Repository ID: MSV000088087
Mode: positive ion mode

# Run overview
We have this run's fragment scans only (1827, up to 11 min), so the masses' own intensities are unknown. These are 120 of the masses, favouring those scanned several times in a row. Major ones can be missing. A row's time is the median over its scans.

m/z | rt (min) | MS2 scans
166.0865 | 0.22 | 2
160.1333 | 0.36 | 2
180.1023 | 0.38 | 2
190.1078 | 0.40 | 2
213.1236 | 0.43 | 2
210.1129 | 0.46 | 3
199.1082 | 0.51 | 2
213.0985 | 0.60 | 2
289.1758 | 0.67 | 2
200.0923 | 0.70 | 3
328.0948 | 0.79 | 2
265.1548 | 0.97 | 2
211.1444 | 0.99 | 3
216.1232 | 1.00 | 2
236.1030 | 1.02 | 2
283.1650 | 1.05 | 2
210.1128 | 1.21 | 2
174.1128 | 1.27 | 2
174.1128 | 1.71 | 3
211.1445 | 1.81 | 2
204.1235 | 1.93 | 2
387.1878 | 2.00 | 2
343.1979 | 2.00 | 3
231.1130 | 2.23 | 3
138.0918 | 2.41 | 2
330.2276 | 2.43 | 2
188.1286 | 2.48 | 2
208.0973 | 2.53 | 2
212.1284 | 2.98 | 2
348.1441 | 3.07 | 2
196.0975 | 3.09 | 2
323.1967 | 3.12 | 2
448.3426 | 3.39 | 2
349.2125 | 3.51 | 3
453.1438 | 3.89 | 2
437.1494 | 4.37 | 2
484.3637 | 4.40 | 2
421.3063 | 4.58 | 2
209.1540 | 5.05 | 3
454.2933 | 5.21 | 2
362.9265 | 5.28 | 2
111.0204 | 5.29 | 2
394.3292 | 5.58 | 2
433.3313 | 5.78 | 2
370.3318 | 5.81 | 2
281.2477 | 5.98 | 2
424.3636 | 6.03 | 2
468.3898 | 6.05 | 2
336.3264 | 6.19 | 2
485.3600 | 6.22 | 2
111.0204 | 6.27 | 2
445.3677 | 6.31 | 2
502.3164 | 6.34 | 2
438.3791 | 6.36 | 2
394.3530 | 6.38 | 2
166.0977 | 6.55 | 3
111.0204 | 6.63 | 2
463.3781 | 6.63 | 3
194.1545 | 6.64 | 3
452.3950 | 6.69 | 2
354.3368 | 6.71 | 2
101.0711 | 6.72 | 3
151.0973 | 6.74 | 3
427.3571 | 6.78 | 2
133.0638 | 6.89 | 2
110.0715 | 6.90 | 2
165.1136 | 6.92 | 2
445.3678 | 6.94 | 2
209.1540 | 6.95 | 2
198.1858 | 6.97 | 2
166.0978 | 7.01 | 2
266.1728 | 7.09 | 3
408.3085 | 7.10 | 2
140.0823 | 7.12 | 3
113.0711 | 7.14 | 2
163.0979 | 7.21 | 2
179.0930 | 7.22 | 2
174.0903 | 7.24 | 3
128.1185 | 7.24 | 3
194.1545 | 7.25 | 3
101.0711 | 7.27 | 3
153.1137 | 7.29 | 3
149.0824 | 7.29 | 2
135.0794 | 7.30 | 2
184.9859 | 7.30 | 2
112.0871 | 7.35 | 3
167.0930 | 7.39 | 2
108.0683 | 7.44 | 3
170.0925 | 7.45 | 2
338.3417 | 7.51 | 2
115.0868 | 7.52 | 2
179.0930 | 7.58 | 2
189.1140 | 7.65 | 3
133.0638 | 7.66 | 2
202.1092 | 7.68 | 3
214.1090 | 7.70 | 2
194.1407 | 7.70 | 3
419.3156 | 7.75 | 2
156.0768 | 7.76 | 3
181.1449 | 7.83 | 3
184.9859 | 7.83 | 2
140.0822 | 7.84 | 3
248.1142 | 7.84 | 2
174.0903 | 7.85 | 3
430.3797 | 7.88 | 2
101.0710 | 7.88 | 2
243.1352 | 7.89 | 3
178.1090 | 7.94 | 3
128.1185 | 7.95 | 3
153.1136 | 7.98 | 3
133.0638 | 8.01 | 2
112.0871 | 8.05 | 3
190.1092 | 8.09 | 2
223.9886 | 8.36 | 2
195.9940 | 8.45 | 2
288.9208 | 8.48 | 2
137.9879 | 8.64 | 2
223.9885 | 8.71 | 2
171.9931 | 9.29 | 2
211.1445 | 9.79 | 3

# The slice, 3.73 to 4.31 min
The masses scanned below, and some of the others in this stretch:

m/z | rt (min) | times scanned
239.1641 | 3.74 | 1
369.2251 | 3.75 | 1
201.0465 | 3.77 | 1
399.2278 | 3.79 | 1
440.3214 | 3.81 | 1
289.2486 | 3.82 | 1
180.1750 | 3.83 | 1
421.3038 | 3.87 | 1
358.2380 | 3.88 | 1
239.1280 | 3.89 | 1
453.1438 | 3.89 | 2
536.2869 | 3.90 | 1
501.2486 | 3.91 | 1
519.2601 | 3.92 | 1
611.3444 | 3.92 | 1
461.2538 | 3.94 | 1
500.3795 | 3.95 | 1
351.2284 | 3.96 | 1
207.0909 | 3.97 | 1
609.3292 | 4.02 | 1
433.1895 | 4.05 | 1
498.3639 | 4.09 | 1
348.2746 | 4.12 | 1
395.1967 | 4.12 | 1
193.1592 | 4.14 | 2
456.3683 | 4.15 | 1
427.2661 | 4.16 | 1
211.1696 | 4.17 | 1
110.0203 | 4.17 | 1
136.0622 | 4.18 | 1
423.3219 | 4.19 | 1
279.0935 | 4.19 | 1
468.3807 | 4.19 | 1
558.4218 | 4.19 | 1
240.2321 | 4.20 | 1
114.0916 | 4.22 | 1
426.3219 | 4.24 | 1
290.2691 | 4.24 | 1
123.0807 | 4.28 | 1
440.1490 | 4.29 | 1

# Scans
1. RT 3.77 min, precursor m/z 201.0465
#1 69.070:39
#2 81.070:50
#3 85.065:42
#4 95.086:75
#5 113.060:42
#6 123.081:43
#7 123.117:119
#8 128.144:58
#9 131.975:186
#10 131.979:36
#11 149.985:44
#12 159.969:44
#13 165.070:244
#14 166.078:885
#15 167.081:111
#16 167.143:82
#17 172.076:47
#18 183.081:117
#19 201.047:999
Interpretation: Ion formula C13H10Cl+; adduct and structure open. Confidence 0.96.
Peak assignments:
201.047 C13H10Cl+ (precursor)
166.078 C13H10+•
165.070 C13H9+ (loss of HCl)

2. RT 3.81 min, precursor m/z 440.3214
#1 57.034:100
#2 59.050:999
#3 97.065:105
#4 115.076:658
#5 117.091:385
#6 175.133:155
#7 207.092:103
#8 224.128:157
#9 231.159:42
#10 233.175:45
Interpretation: Likely formula C21H42O8 ([M+NH4]+, ion C21H46NO8+). Confidence 0.97. Class: Organooxygen compounds.
Peak assignments:
233.175 C12H25O4+
231.159 C12H23O4+
224.128 C12H18NO3+
175.133 C9H19O3+
117.091 C6H13O2+
115.076 C6H11O2+
97.065 C6H9O+
59.050 C3H7O+
57.034 C3H5O+
Structure candidates for C21H42O8 [M+NH4]+, most likely first:
CC(O)COC(C)COC(C)COC(C)COC(C)COC(C)COCC1CO1 (in silico): 10%
CC(=O)COC(C)COC(C)COC(C)COC(C)COC(C)COC(C)CO (in silico): 3%
not listed: 87%

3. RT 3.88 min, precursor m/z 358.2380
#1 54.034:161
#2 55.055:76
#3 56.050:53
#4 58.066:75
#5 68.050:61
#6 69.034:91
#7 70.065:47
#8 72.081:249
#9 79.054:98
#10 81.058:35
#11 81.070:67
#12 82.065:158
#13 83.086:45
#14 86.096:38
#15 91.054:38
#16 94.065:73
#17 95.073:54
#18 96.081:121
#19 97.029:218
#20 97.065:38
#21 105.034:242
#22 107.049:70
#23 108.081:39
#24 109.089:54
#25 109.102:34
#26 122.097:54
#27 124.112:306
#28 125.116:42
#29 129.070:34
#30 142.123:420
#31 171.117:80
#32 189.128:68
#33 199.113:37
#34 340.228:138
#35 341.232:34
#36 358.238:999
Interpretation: Level 2: oxybutynin | C22H31NO3 | [M+H]+ | CCN(CC)CC#CCOC(=O)C(O)(c1ccccc1)C1CCCCC1. Class: Benzenoids / Benzene and substituted derivatives.
Peak assignments:
358.238 C22H32NO3+ (precursor)
340.228 C22H30NO2+ (loss of H2O)
199.113 C14H15O+
189.128 C13H17O+ (piece *C(O)(c1ccccc1)C1CCCCC1)
171.117 C13H15+
142.123 C8H16NO+ (piece *OCC#CCN(CC)CC)
129.070 C10H9+
124.112 C8H14N+ (piece *CC#CCN(CC)CC)
122.097 C8H12N+
108.081 C7H10N+
107.049 C7H7O+
105.034 C7H5O+
97.029 C5H5O2+
96.081 C6H10N+
94.065 C6H8N+
91.054 C7H7+
86.096 C5H12N+ (piece *CN(CC)CC)
83.086 C6H11+
82.065 C5H8N+
81.070 C6H9+
79.054 C6H7+
72.081 C4H10N+ (piece *N(CC)CC)
70.065 C4H8N+
69.034 C4H5O+
68.050 C4H6N+
58.066 C3H8N+
56.050 C3H6N+
55.055 C4H7+
54.034 C3H4N+

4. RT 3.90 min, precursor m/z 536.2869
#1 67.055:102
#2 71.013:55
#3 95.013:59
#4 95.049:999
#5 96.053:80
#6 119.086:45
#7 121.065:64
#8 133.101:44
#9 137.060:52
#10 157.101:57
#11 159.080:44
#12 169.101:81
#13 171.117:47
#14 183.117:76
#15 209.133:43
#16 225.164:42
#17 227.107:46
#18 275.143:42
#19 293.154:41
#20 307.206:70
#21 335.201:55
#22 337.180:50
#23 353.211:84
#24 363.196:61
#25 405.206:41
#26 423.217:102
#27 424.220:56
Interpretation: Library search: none. No confident formula. Fragments with one fitting formula: 169.101 C13H13+, 157.101 C12H13+, 137.060 C8H9O2+, 121.065 C8H9O+, 95.049 C6H7O+, 95.013 C5H3O2+, 71.013 C3H3O2+, 67.055 C5H7+.

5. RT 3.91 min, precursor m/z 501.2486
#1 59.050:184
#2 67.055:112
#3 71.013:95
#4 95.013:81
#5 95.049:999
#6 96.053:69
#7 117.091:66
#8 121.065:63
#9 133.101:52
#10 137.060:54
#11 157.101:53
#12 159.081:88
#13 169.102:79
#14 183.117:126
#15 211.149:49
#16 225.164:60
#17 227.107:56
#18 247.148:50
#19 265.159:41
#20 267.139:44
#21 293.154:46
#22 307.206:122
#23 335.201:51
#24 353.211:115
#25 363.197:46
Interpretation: Ion formula C28H37O8+; adduct and structure open. Confidence 0.93.
Peak assignments:
363.197 C24H27O3+
353.211 C23H29O3+
335.201 C23H27O2+
307.206 C22H27O+
293.154 C20H21O2+
267.139 C18H19O2+
265.159 C19H21O+
247.148 C19H19+
227.107 C15H15O2+
225.164 C17H21+
211.149 C16H19+
183.117 C14H15+
169.102 C13H13+
159.081 C11H11O+
157.101 C12H13+
137.060 C8H9O2+
133.101 C10H13+
121.065 C8H9O+
117.091 C6H13O2+
95.049 C6H7O+
95.013 C5H3O2+
71.013 C3H3O2+
67.055 C5H7+
59.050 C3H7O+

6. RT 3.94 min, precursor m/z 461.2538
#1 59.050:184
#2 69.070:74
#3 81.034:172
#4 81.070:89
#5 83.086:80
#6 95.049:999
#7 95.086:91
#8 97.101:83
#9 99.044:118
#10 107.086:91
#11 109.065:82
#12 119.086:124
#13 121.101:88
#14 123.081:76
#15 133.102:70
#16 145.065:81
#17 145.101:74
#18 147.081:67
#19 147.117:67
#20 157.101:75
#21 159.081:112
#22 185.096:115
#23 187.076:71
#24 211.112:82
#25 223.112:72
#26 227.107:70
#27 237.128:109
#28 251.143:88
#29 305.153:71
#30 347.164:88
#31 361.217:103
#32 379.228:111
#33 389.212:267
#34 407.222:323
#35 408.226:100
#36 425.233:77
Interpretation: Ion formula C26H37O7+; adduct and structure open. Confidence 0.99.
Peak assignments:
425.233 C26H33O5+ (loss of 2 H2O)
407.222 C26H31O4+ (loss of 3 H2O)
389.212 C26H29O3+
379.228 C25H31O3+
361.217 C25H29O2+
347.164 C23H23O3+
251.143 C18H19O+
237.128 C17H17O+
227.107 C15H15O2+
223.112 C16H15O+
211.112 C15H15O+
187.076 C12H11O2+
185.096 C13H13O+
159.081 C11H11O+
157.101 C12H13+
147.117 C11H15+
147.081 C10H11O+
145.101 C11H13+
145.065 C10H9O+
133.102 C10H13+
123.081 C8H11O+
121.101 C9H13+
119.086 C9H11+
109.065 C7H9O+
107.086 C8H11+
99.044 C5H7O2+
97.101 C7H13+
95.086 C7H11+
95.049 C6H7O+
83.086 C6H11+
81.070 C6H9+
81.034 C5H5O+
69.070 C5H9+
59.050 C3H7O+

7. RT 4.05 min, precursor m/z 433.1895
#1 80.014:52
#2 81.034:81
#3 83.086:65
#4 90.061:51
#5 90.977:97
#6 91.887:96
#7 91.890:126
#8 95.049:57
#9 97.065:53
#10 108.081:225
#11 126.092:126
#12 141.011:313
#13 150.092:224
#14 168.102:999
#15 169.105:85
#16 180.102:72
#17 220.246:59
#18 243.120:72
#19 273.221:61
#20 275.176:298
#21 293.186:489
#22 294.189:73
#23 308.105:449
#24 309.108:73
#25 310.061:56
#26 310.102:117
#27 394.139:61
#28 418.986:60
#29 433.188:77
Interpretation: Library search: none. No confident formula. Fragments with one fitting formula: 150.092 C9H12NO+, 126.092 C7H12NO+, 108.081 C7H10N+, 97.065 C6H9O+, 83.086 C6H11+, 81.034 C5H5O+.

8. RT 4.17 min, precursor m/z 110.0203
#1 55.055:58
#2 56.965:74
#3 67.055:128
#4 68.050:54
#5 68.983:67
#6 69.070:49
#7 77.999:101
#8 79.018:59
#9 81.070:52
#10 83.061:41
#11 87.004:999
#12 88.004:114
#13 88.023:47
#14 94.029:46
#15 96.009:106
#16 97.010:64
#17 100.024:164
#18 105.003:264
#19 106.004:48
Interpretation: Reads as inorganic or metal-containing ion. Confidence 0.91.

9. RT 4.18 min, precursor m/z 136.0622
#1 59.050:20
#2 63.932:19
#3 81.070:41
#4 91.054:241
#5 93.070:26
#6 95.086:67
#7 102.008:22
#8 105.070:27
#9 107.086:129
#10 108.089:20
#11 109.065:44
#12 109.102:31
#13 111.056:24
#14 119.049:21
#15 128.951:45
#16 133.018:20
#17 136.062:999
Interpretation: Tentative composition C5H6N5+. This scan alone may not settle the call.

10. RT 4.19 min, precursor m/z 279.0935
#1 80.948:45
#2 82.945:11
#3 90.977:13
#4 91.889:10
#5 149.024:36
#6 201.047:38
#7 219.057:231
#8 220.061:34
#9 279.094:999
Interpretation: Tentative composition C18H16OP+.

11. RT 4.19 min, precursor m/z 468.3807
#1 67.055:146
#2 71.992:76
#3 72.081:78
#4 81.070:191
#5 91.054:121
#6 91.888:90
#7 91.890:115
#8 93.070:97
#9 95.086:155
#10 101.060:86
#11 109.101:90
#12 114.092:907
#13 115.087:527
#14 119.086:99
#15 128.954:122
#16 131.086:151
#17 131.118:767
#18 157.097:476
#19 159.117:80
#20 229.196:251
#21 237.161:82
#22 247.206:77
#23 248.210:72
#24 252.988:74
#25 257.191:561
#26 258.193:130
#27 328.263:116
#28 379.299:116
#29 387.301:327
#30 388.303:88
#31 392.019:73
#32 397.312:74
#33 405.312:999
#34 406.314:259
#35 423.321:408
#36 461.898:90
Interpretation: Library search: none. No confident formula. Fragments with one fitting formula: 157.097 C7H13N2O2+, 131.118 C6H15N2O+, 131.086 C10H11+, 119.086 C9H11+, 115.087 C5H11N2O+, 114.092 C6H12NO+, 109.101 C8H13+, 101.060 C5H9O2+, 95.086 C7H11+, 93.070 C7H9+, 91.054 C7H7+, 81.070 C6H9+, 72.081 C4H10N+, 67.055 C5H7+.

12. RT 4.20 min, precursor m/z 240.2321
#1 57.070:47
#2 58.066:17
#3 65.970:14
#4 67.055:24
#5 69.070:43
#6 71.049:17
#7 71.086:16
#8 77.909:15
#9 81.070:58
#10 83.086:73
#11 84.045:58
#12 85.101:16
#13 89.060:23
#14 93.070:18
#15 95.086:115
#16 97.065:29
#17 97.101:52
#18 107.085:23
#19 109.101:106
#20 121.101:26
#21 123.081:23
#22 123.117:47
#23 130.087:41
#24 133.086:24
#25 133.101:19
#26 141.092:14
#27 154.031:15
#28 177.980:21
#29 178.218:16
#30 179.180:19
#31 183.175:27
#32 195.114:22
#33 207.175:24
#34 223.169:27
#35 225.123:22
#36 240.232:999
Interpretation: Tentative composition C15H30NO+. Confidence 0.82.
Peak assignments:
240.232 C15H30NO+ (precursor)
183.175 C12H23O+ (loss of C3H7N)
179.180 C13H23+ (loss of C2H7NO)
123.117 C9H15+
123.081 C8H11O+
121.101 C9H13+
109.101 C8H13+
107.085 C8H11+
97.101 C7H13+
97.065 C6H9O+
95.086 C7H11+
93.070 C7H9+
85.101 C6H13+
84.045 C4H6NO+
83.086 C6H11+
81.070 C6H9+
71.086 C5H11+
71.049 C4H7O+
69.070 C5H9+
67.055 C5H7+
58.066 C3H8N+
57.070 C4H9+

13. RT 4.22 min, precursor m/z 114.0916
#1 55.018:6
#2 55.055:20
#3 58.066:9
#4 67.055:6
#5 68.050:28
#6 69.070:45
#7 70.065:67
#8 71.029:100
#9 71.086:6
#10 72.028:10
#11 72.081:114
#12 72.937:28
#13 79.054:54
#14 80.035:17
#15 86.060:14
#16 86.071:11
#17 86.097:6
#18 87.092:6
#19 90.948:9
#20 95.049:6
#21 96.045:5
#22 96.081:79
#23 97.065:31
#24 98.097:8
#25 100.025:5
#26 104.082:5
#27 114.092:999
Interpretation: Likely formula C6H11NO ([M+H]+, ion C6H12NO+). Confidence 0.73.
Peak assignments:
114.092 C6H12NO+ (precursor)
97.065 C6H9O+ (loss of NH3)
96.081 C6H10N+ (loss of H2O)
86.097 C5H12N+ (loss of CO)
86.060 C4H8NO+ (loss of C2H4)
79.054 C6H7+ (loss of H2O + NH3)
72.081 C4H10N+ (loss of C2H2O)
71.086 C5H11+ (loss of HNCO)
70.065 C4H8N+ (loss of C2H4O)
69.070 C5H9+ (loss of CH3NO)
68.050 C4H6N+ (loss of C2H6O)
67.055 C5H7+ (loss of CH5NO)
58.066 C3H8N+ (loss of C3H4O)
55.055 C4H7+ (loss of C2H5NO)
55.018 C3H3O+ (loss of C3H9N)

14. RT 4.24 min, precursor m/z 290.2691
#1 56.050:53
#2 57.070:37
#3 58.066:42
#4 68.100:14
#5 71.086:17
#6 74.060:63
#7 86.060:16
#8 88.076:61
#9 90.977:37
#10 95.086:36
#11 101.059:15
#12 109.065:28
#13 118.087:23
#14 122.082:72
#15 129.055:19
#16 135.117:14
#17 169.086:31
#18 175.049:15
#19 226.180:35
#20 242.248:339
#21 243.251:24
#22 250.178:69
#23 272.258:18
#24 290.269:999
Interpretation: Likely formula C16H35NO3 ([M+H]+, ion C16H36NO3+). Confidence 0.87. Class: Organonitrogen compounds.
Peak assignments:
290.269 C16H36NO3+ (precursor)
272.258 C16H34NO2+ (loss of H2O)
242.248 C15H32NO+ (loss of CH4O2)
135.117 C10H15+
122.082 C4H12NO3+
118.087 C5H12NO2+
109.065 C7H9O+
101.059 C5H9O2+
95.086 C7H11+
88.076 C4H10NO+
86.060 C4H8NO+
74.060 C3H8NO+
71.086 C5H11+
58.066 C3H8N+
57.070 C4H9+
56.050 C3H6N+
Structure candidates for C16H35NO3 [M+H]+, most likely first:
N,N-bis(2-hydroxyethyl)dodecan-1-amine oxide, CCCCCCCCCCCC[N+]([O-])(CCO)CCO: 49%
not listed: 51%

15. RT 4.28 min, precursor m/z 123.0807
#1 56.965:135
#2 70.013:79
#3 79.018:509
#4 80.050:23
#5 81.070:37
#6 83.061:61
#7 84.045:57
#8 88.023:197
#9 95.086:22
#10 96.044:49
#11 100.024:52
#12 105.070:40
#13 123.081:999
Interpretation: Likely formula C8H10O ([M+H]+, ion C8H11O+).

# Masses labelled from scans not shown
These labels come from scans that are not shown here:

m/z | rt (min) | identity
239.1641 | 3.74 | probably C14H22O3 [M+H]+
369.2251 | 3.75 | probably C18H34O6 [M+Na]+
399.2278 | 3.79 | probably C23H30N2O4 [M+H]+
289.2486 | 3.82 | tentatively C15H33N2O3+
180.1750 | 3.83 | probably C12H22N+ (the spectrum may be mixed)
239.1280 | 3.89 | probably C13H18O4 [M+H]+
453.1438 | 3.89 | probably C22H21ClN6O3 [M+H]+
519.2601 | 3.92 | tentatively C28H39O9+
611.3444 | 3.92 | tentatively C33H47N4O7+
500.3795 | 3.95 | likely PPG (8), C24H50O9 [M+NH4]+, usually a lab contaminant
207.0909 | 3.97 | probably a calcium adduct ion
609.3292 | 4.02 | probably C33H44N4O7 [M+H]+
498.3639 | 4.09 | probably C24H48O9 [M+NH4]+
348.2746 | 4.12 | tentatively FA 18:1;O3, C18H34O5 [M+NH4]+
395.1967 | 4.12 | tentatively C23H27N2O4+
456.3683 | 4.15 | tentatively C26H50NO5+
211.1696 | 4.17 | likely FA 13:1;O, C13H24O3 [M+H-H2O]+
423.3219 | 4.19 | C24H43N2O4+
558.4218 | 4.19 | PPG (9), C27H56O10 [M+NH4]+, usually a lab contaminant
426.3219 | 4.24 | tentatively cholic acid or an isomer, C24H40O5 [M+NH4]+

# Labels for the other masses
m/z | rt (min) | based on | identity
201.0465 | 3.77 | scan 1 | C13H10Cl+
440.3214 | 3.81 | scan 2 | probably C21H42O8 [M+NH4]+
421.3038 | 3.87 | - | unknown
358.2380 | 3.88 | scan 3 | putatively oxybutynin, C22H31NO3 [M+H]+
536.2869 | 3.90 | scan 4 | unknown
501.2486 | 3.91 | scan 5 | C28H37O8+
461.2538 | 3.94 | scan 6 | C26H37O7+
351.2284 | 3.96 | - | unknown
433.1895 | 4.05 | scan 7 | unknown
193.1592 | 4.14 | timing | probably [M+H-2H2O]+ of the molecule that gives 211.1696 (likely FA 13:1;O)
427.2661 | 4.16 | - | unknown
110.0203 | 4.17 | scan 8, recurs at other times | probably an inorganic or metal-containing ion (perhaps background, or a peak's tail)
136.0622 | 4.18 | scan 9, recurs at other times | tentatively C5H6N5+ (perhaps background, or a peak's tail)
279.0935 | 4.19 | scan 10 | tentatively C18H16OP+
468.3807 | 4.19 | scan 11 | unknown
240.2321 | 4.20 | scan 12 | tentatively C15H30NO+
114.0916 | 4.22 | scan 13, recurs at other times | probably C6H11NO [M+H]+ (perhaps background, or a peak's tail)
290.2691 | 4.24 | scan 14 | probably C16H35NO3 [M+H]+
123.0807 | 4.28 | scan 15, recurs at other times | probably C8H10O [M+H]+ (perhaps background, or a peak's tail)
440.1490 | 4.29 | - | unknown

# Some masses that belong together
- At 4.17 min, 2 masses probably come from one molecule, likely FA 13:1;O (C13H24O3): 211.1696 [M+H-H2O]+ and 193.1592 [M+H-2H2O]+.